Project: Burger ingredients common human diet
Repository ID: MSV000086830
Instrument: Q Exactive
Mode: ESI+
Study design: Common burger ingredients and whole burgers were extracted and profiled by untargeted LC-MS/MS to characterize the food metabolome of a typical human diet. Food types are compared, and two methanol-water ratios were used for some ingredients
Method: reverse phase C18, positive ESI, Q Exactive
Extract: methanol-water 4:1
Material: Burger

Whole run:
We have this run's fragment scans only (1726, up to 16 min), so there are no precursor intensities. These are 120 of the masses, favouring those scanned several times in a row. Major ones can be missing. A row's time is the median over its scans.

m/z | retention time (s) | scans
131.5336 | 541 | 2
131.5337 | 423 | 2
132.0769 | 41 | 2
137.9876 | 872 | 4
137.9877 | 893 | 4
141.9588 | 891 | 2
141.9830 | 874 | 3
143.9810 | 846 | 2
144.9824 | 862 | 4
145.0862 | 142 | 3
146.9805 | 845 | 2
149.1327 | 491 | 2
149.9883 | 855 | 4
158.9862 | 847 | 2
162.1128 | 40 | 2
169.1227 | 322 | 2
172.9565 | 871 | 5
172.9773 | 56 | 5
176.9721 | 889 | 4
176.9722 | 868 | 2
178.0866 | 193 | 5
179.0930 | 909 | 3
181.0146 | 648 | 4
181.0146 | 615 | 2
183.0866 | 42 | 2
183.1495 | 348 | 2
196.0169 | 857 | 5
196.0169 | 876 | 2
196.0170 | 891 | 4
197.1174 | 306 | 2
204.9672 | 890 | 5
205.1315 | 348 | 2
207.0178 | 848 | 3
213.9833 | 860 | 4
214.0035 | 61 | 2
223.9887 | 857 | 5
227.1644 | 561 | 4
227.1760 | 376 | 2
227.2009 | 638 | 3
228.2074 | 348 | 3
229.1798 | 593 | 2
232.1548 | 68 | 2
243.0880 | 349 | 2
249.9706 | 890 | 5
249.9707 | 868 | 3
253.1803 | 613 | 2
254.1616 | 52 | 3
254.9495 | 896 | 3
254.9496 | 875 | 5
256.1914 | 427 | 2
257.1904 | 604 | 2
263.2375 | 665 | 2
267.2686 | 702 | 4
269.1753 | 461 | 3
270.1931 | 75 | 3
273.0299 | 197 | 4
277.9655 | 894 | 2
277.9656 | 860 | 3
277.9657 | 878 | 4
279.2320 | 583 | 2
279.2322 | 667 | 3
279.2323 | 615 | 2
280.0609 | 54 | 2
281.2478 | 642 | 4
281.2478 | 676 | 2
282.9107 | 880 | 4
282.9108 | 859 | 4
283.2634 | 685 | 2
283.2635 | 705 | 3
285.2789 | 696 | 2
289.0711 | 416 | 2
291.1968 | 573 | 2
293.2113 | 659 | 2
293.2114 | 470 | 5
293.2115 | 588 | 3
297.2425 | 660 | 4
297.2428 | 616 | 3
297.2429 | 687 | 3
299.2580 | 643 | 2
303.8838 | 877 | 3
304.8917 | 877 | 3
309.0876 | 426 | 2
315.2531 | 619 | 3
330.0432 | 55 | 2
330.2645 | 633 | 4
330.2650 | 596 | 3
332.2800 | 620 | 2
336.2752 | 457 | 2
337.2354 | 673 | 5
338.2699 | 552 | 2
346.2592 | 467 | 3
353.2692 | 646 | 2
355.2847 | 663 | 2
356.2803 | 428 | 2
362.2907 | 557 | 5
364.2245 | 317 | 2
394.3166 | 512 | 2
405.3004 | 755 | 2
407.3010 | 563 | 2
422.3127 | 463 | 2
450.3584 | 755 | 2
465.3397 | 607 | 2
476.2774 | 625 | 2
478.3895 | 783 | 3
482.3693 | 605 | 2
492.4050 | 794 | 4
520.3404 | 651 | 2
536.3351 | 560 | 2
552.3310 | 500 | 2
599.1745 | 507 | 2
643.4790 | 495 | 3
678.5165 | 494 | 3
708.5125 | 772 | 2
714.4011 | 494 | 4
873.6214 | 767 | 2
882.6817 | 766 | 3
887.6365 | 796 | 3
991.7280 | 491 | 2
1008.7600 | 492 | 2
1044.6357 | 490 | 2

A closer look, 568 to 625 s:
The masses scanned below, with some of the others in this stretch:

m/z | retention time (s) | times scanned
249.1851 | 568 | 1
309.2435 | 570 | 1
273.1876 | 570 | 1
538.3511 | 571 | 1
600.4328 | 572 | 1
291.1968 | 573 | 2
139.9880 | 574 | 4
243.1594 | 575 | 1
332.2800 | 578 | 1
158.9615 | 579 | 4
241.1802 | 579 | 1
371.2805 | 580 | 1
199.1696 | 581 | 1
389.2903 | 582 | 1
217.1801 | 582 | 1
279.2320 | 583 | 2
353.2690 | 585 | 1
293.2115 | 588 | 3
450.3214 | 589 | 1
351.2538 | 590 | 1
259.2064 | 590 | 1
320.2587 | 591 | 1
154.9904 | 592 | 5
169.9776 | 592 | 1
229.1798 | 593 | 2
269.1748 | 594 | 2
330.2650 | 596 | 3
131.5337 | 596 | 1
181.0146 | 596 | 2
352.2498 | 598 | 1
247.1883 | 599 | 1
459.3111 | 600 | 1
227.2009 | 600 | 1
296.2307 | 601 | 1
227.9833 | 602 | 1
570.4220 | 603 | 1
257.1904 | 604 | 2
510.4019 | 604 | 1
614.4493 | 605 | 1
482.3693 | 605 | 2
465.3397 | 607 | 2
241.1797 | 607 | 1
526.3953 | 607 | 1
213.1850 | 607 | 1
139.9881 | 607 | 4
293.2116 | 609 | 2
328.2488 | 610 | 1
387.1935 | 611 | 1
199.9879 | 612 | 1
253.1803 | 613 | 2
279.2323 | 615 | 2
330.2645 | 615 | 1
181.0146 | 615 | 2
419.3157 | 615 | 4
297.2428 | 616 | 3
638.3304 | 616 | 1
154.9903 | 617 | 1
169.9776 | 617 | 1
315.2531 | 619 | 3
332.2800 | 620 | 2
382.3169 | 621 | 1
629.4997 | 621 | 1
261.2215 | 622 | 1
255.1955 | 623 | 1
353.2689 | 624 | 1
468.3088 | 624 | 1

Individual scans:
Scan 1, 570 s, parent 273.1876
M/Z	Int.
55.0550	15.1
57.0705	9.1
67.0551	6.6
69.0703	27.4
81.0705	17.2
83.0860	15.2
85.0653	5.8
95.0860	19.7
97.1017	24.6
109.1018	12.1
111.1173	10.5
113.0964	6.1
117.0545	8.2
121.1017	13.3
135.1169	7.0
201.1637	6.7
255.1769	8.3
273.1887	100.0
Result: Precursor loses H2O to 255.1769. Low-mass fragments fit 113.0964 C7H13O+, 111.1173 C8H15+, 109.1018 C8H13+, 97.1017 C7H13+, 95.0860 C7H11+, 85.0653 C5H9O+, 83.0860 C6H11+, 81.0705 C6H9+, 69.0703 C5H9+, 57.0705 C4H9+.

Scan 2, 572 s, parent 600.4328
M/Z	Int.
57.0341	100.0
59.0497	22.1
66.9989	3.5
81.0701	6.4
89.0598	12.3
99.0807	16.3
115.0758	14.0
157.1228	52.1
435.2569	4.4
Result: C29H62NO11+; most likely C29H58O11 as [M+NH4]+. No structure assigned.
Annotated peaks: 57.0341 C3H5O+ | 59.0497 C3H7O+ | 81.0701 C6H9+ | 89.0598 C4H9O2+ | 99.0807 C6H11O+ | 115.0758 C6H11O2+ | 157.1228 C9H17O2+

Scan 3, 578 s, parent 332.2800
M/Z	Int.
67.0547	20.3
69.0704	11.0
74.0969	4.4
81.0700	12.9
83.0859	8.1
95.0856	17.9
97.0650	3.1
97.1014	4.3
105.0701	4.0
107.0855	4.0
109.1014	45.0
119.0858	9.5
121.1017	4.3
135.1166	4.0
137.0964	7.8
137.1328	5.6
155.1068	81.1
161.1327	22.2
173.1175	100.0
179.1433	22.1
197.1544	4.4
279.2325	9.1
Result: C18H38NO4+; most likely C18H34O4 as [M+NH4]+. No structure assigned. Class: Fatty Acyls.
Annotated peaks: 67.0547 C5H7+ | 69.0704 C5H9+ | 81.0700 C6H9+ | 83.0859 C6H11+ | 95.0856 C7H11+ | 97.1014 C7H13+ | 105.0701 C8H9+ | 109.1014 C8H13+ | 119.0858 C9H11+ | 121.1017 C9H13+ | 135.1166 C10H15+ | 137.0964 C9H13O+ | 137.1328 C10H17+ | 155.1068 C9H15O2+ | 161.1327 C12H17+ | 173.1175 C9H17O3+ | 179.1433 C12H19O+ | 279.2325 C18H31O2+

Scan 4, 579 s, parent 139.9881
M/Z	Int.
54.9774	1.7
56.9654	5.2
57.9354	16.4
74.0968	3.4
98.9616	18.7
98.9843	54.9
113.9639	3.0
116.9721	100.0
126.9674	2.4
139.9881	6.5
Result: Reads as inorganic or metal-containing ion.

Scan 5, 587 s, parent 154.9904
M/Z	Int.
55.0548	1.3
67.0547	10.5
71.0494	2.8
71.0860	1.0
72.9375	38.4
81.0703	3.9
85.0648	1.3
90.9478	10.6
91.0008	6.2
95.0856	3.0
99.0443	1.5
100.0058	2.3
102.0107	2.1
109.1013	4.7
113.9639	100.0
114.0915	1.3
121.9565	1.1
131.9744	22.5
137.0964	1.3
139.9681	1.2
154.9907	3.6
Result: Reads as inorganic or metal-containing ion.

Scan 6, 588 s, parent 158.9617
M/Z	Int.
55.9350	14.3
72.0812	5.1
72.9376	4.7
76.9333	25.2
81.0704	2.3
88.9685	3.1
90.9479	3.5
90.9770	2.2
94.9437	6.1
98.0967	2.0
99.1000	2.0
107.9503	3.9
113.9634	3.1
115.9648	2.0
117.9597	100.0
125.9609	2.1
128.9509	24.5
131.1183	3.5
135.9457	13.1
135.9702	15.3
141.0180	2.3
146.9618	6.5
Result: Reads as salt cluster ion.

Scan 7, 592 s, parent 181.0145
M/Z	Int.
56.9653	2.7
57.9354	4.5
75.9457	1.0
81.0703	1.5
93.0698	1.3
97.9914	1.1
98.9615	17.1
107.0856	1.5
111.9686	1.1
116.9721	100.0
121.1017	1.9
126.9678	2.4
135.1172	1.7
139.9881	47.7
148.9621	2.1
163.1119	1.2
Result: Reads as inorganic or metal-containing ion.

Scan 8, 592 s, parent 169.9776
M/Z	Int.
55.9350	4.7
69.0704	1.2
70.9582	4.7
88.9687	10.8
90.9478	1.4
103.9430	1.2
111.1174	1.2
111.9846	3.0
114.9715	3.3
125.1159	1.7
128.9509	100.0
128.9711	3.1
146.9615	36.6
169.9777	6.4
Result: Reads as inorganic or metal-containing ion.

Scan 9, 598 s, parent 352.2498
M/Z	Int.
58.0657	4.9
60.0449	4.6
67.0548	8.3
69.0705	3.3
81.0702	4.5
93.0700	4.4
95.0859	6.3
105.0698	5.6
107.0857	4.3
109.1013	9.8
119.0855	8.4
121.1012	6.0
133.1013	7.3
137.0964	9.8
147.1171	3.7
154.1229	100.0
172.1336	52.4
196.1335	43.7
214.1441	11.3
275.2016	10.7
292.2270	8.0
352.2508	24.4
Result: Formula candidates: C20H34NO4+ 0.86. Assuming C20H34NO4+: assigned product ions: 292.2270 C18H30NO2+, 275.2016 C18H27O2+, 214.1441 C11H20NO3+, 196.1335 C11H18NO2+, 172.1336 C9H18NO2+, 154.1229 C9H16NO+, 137.0964 C9H13O+, 133.1013 C10H13+, 121.1012 C9H13+, 119.0855 C9H11+, 109.1013 C8H13+, 107.0857 C8H11+, 105.0698 C8H9+, 95.0859 C7H11+, 93.0700 C7H9+, 81.0702 C6H9+, 67.0548 C5H7+, 60.0449 C2H6NO+, 58.0657 C3H8N+.

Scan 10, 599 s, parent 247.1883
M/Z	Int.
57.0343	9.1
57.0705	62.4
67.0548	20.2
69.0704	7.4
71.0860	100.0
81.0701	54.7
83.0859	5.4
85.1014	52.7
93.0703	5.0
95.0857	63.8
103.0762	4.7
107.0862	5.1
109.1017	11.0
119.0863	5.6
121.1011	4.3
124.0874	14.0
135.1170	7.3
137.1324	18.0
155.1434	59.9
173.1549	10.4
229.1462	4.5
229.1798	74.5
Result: Low-mass fragments fit 124.0874 C6H10N3+.

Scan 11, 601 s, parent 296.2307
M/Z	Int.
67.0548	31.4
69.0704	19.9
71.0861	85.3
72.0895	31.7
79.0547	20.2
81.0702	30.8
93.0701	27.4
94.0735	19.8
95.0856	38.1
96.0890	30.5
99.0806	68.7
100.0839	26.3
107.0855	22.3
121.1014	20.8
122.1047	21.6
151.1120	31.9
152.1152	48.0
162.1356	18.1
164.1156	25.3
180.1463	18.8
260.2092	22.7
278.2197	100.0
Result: Composition C18H31O3+; not identified further. The selected precursor is its M+1 isotope peak.

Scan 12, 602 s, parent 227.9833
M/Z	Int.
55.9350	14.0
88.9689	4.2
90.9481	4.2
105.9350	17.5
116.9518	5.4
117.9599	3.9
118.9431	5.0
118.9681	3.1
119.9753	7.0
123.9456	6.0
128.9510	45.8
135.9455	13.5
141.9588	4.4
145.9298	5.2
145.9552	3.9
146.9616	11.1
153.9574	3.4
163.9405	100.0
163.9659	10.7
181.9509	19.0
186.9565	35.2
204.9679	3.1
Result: Reads as inorganic or metal-containing ion.

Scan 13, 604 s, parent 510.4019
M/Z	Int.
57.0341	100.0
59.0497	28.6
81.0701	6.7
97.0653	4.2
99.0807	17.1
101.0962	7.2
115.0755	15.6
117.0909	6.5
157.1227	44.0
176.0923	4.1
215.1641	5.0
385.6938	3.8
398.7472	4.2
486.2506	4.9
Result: C26H56NO8+; most likely C26H52O8 as [M+NH4]+. No structure assigned. Class: Organooxygen compounds.
Chance of each structure for C26H52O8 [M+NH4]+: C=CCOCC(C)OCC(C)OCC(C)OCC(C)OCC(C)OCC(C)OCC(C)OCC (in silico), p=0.08 | C=CCOC(C)COC(C)COC(C)COC(C)COC(C)COC(C)COC(C)COCC (in silico), p=0.04 | none of these, p=0.88
Annotated peaks: 57.0341 C3H5O+ | 59.0497 C3H7O+ | 81.0701 C6H9+ | 97.0653 C6H9O+ | 99.0807 C6H11O+ | 101.0962 C6H13O+ | 115.0755 C6H11O2+ | 117.0909 C6H13O2+ | 157.1227 C9H17O2+ | 176.0923 C7H14NO4+ | 215.1641 C12H23O3+

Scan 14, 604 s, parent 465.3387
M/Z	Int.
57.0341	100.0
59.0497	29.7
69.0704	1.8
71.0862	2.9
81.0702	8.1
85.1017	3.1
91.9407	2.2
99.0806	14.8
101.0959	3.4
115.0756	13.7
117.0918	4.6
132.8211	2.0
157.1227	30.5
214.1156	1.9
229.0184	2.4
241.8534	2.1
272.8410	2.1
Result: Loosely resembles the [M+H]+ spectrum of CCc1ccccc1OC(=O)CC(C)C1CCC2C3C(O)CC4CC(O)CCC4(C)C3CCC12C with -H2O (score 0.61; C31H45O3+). Low-mass fragments fit 157.1227 C9H17O2+, 115.0756 C6H11O2+, 99.0806 C6H11O+, 81.0702 C6H9+, 59.0497 C3H7O+, 57.0341 C3H5O+.

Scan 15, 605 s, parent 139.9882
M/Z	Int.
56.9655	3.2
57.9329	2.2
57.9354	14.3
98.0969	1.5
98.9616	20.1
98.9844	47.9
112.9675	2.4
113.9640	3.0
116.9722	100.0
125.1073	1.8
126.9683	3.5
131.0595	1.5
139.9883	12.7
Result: Reads as inorganic or metal-containing ion.

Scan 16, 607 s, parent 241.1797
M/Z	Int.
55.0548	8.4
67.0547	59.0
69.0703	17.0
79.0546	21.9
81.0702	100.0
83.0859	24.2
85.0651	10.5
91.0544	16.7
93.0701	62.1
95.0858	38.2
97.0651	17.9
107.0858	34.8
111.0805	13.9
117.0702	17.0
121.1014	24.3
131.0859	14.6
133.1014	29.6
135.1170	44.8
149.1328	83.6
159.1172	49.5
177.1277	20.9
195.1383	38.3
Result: A weak lead: FA 12:2;O ethyl ester, C14H24O3, [M+H]+.
Annotated peaks: 55.0548 C4H7+ | 67.0547 C5H7+ | 69.0703 C5H9+ | 79.0546 C6H7+ | 81.0702 C6H9+ | 83.0859 C6H11+ | 85.0651 C5H9O+ | 91.0544 C7H7+ | 93.0701 C7H9+ | 95.0858 C7H11+ | 97.0651 C6H9O+ | 107.0858 C8H11+ | 111.0805 C7H11O+ | 117.0702 C9H9+ | 121.1014 C9H13+ | 131.0859 C10H11+ | 135.1170 C10H15+ | 149.1328 C11H17+ | 159.1172 C12H15+ | 177.1277 C12H17O+ | 195.1383 C12H19O2+

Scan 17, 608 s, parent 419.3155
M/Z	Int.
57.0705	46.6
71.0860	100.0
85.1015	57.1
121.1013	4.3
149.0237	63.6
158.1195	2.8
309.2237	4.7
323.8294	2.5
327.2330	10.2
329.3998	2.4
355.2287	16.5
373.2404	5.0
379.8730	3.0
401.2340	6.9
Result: Formula candidates: C26H43O4+ 0.78. The first would be C26H42O4 as [M+H]+. Assuming C26H43O4+: peaks explained: 149.0237 C8H5O3+, 121.1013 C9H13+, 85.1015 C6H13+, 71.0860 C5H11+, 57.0705 C4H9+.

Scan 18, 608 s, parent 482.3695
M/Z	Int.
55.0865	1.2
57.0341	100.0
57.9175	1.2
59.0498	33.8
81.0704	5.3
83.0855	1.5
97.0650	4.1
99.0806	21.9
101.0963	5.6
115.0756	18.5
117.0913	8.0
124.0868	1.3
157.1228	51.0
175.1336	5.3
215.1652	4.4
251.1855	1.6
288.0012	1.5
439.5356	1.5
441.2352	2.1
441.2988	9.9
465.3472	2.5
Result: C24H52NO8+; most likely C24H48O8 as [M+NH4]+. No structure assigned.
Chance of each structure for C24H48O8 [M+NH4]+: C=CCOCC(C)OCC(C)OCC(C)OCC(C)OCC(C)OCC(C)OCC(C)O (in silico), p=0.22 | none of these, p=0.78
Annotated peaks: 57.0341 C3H5O+ | 59.0498 C3H7O+ | 81.0704 C6H9+ | 97.0650 C6H9O+ | 99.0806 C6H11O+ | 101.0963 C6H13O+ | 115.0756 C6H11O2+ | 117.0913 C6H13O2+ | 157.1228 C9H17O2+ | 175.1336 C9H19O3+ | 215.1652 C12H23O3+

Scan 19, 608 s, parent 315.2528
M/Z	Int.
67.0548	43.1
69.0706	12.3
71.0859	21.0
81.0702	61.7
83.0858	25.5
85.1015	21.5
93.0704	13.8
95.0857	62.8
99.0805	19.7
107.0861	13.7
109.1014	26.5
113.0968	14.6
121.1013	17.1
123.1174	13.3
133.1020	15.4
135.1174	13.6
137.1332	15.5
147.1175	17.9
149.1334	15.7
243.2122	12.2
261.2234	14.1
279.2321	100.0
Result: C18H35O4+; most likely C18H34O4 as [M+H]+. No structure assigned. Class: Fatty Acyls.
Annotated peaks: 67.0548 C5H7+ | 69.0706 C5H9+ | 71.0859 C5H11+ | 81.0702 C6H9+ | 83.0858 C6H11+ | 85.1015 C6H13+ | 93.0704 C7H9+ | 95.0857 C7H11+ | 99.0805 C6H11O+ | 107.0861 C8H11+ | 109.1014 C8H13+ | 113.0968 C7H13O+ | 121.1013 C9H13+ | 123.1174 C9H15+ | 133.1020 C10H13+ | 135.1174 C10H15+ | 137.1332 C10H17+ | 147.1175 C11H15+ | 149.1334 C11H17+ | 279.2321 C18H31O2+

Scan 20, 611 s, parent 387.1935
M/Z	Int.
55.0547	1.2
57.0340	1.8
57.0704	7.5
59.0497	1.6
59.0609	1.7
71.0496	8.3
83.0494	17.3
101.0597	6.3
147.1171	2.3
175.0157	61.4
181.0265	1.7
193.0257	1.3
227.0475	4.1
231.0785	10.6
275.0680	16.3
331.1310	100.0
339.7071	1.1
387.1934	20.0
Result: Best ion formula, uncertain: C21H27N2O5+.

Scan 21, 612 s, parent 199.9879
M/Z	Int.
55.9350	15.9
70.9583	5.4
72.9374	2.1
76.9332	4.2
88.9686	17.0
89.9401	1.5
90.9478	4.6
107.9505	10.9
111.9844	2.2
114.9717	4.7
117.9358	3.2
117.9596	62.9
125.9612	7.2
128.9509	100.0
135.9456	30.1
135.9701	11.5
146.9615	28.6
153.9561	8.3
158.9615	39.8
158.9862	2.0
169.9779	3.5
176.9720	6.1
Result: Reads as inorganic or metal-containing ion.

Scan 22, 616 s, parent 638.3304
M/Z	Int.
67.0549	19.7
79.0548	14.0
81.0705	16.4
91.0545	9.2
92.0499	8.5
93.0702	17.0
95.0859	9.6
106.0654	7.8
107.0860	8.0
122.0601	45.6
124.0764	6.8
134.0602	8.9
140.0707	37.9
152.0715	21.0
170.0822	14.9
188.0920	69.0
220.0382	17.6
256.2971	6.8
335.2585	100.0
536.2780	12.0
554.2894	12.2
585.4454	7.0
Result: [M+H]+ of C29H52NO12P; a weak lead is Hexosyl LPE 18:3, CCC=CCC=CCC=CCCCCCCCC(=O)OC(CO)COP(=O)(O)OCCNC1OC(CO)C(O)C(O)C1O or something close to it. Class: Glycerophospholipids.
Annotated peaks: 67.0549 C5H7+ | 79.0548 C6H7+ | 81.0705 C6H9+ | 91.0545 C7H7+ | 92.0499 C6H6N+ | 93.0702 C7H9+ | 95.0859 C7H11+ | 106.0654 C7H8N+ | 107.0860 C8H11+ | 122.0601 C7H8NO+ | 124.0764 C7H10NO+ | 134.0602 C8H8NO+ | 140.0707 C7H10NO2+ | 152.0715 C8H10NO2+ | 170.0822 C8H12NO3+ | 188.0920 C8H14NO4+ | 220.0382 C7H11NO5P+ | 335.2585 C21H35O3+ | 536.2780 C28H43NO7P+ | 554.2894 C28H45NO8P+

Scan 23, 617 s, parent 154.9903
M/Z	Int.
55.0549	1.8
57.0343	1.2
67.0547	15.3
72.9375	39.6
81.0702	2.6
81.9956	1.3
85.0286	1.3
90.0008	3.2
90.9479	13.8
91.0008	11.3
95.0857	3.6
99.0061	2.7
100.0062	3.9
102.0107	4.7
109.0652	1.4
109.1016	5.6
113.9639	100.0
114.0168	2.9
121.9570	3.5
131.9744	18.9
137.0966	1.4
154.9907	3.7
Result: Likely iron adduct ion: FeC4H7N2O+.

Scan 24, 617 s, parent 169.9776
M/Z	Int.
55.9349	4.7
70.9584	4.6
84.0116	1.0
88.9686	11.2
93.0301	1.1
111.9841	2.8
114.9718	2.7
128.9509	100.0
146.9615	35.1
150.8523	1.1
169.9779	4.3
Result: Reads as inorganic or metal-containing ion.

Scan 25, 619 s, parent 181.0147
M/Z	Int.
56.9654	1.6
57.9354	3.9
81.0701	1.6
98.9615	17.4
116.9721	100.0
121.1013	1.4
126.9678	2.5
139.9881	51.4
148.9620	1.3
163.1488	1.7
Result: Reads as inorganic or metal-containing ion.

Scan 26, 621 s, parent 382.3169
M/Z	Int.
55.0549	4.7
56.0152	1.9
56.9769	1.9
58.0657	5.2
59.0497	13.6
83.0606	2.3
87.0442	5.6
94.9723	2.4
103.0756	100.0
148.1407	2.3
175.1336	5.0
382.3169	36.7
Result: Best ion formula, uncertain: C19H44NO6+.
Chance of each structure for C19H40O6 [M+NH4]+: CCCCCCCCOCCOCCOCCOCCOCCOC, p=0.40 | none of these, p=0.60
Annotated peaks: 55.0549 C4H7+ | 59.0497 C3H7O+ | 87.0442 C4H7O2+ | 103.0756 C5H11O2+ | 175.1336 C9H19O3+ | 382.3169 precursor

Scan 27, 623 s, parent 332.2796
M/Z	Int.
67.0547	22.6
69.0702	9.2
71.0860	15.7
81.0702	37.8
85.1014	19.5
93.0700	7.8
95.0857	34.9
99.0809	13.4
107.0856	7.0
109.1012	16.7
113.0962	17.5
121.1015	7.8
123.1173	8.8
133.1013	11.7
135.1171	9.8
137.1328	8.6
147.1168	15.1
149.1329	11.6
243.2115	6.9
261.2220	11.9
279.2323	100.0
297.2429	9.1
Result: This mass peaks at the same time as that of scan 19, and together they fit one molecule, C18H34O4, as [M+H]+ there and [M+NH4]+ here. That would make the ion C18H38NO4+.
Annotated peaks: 67.0547 C5H7+ | 69.0702 C5H9+ | 71.0860 C5H11+ | 81.0702 C6H9+ | 85.1014 C6H13+ | 93.0700 C7H9+ | 95.0857 C7H11+ | 99.0809 C6H11O+ | 107.0856 C8H11+ | 109.1012 C8H13+ | 113.0962 C7H13O+ | 121.1015 C9H13+ | 123.1173 C9H15+ | 133.1013 C10H13+ | 135.1171 C10H15+ | 137.1328 C10H17+ | 147.1168 C11H15+ | 149.1329 C11H17+ | 243.2115 C18H27+ | 261.2220 C18H29O+ | 279.2323 C18H31O2+ | 297.2429 C18H33O3+

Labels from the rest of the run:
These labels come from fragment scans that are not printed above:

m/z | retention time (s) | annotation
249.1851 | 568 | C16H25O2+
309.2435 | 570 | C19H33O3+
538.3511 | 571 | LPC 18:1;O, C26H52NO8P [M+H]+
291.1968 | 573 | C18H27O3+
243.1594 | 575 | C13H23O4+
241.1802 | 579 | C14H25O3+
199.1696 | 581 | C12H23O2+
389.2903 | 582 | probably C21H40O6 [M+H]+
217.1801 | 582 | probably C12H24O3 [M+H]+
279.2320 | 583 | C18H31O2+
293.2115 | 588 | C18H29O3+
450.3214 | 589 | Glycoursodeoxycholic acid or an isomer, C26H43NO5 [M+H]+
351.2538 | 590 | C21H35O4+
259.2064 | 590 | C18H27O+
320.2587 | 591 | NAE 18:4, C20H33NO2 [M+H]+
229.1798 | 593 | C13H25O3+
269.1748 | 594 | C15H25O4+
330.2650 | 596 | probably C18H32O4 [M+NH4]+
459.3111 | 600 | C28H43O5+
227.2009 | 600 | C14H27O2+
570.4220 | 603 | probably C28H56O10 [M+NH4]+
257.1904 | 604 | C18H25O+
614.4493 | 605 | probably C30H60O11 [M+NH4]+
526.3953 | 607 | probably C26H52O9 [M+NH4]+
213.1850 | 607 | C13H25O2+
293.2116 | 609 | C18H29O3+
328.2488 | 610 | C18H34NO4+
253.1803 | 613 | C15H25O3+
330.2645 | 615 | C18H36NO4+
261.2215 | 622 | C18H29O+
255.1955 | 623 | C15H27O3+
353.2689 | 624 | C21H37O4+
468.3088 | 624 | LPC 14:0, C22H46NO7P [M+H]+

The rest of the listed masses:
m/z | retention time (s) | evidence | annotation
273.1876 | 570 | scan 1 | no label
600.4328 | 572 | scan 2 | probably C29H58O11 [M+NH4]+, in a PEG-type series, so probably a contaminant
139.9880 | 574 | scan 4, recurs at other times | probably an inorganic or metal-containing ion (perhaps background, or a peak's tail)
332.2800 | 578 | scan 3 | probably C18H34O4 [M+NH4]+
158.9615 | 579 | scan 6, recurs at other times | probably a salt cluster ion (perhaps background, or a peak's tail)
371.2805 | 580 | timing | probably [M+H-H2O]+ of the molecule that gives 389.2903 (C21H40O6)
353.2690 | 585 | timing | probably [M+H-2H2O]+ of the molecule that gives 389.2903 (C21H40O6)
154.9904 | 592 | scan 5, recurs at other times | probably an inorganic or metal-containing ion (perhaps background, or a peak's tail)
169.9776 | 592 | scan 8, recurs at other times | probably an inorganic or metal-containing ion (perhaps background, or a peak's tail)
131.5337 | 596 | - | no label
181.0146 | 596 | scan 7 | probably an inorganic or metal-containing ion
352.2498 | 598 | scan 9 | no label
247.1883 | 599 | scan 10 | no label
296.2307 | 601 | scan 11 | perhaps an isotope peak of C18H31O3+
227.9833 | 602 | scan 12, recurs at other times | probably an inorganic or metal-containing ion (perhaps background, or a peak's tail)
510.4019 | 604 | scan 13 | probably C26H52O8 [M+NH4]+
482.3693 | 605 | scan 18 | probably C24H48O8 [M+NH4]+
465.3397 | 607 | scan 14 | no label
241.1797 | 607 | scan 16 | tentatively FA 12:2;O ethyl ester, C14H24O3 [M+H]+
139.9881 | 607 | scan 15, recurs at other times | probably an inorganic or metal-containing ion (perhaps background, or a peak's tail)
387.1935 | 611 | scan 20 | tentatively C21H27N2O5+
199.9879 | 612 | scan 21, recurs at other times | probably an inorganic or metal-containing ion (perhaps background, or a peak's tail)
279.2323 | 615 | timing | probably [M+H-2H2O]+ of the molecule that gives 315.2531 (C18H34O4)
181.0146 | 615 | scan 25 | probably an inorganic or metal-containing ion
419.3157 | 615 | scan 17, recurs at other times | no label (perhaps background, or a peak's tail)
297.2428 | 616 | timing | probably [M+H-H2O]+ of the molecule that gives 315.2531 (C18H34O4)
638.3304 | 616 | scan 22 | tentatively Hexosyl LPE 18:3 or an isomer, C29H52NO12P [M+H]+
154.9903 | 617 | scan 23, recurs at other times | probably an iron adduct ion (perhaps background, or a peak's tail)
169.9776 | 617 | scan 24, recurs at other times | probably an inorganic or metal-containing ion (perhaps background, or a peak's tail)
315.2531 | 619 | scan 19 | probably C18H34O4 [M+H]+
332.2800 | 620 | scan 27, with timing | probably [M+NH4]+ of the molecule that gives 315.2531 (C18H34O4)
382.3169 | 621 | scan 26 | tentatively C19H44NO6+
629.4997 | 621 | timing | probably [2M+H]+ of the molecule that gives 315.2531 (C18H34O4)

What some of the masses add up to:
- At 582 s, 3 masses probably come from one molecule, C21H40O6: 389.2903 [M+H]+, 371.2805 [M+H-H2O]+ and 353.2690 [M+H-2H2O]+.
- At 619 s, 5 masses probably come from one molecule, C18H34O4: 315.2531 [M+H]+, 332.2800 [M+NH4]+, 297.2428 [M+H-H2O]+, 279.2323 [M+H-2H2O]+ and 629.4997 [2M+H]+.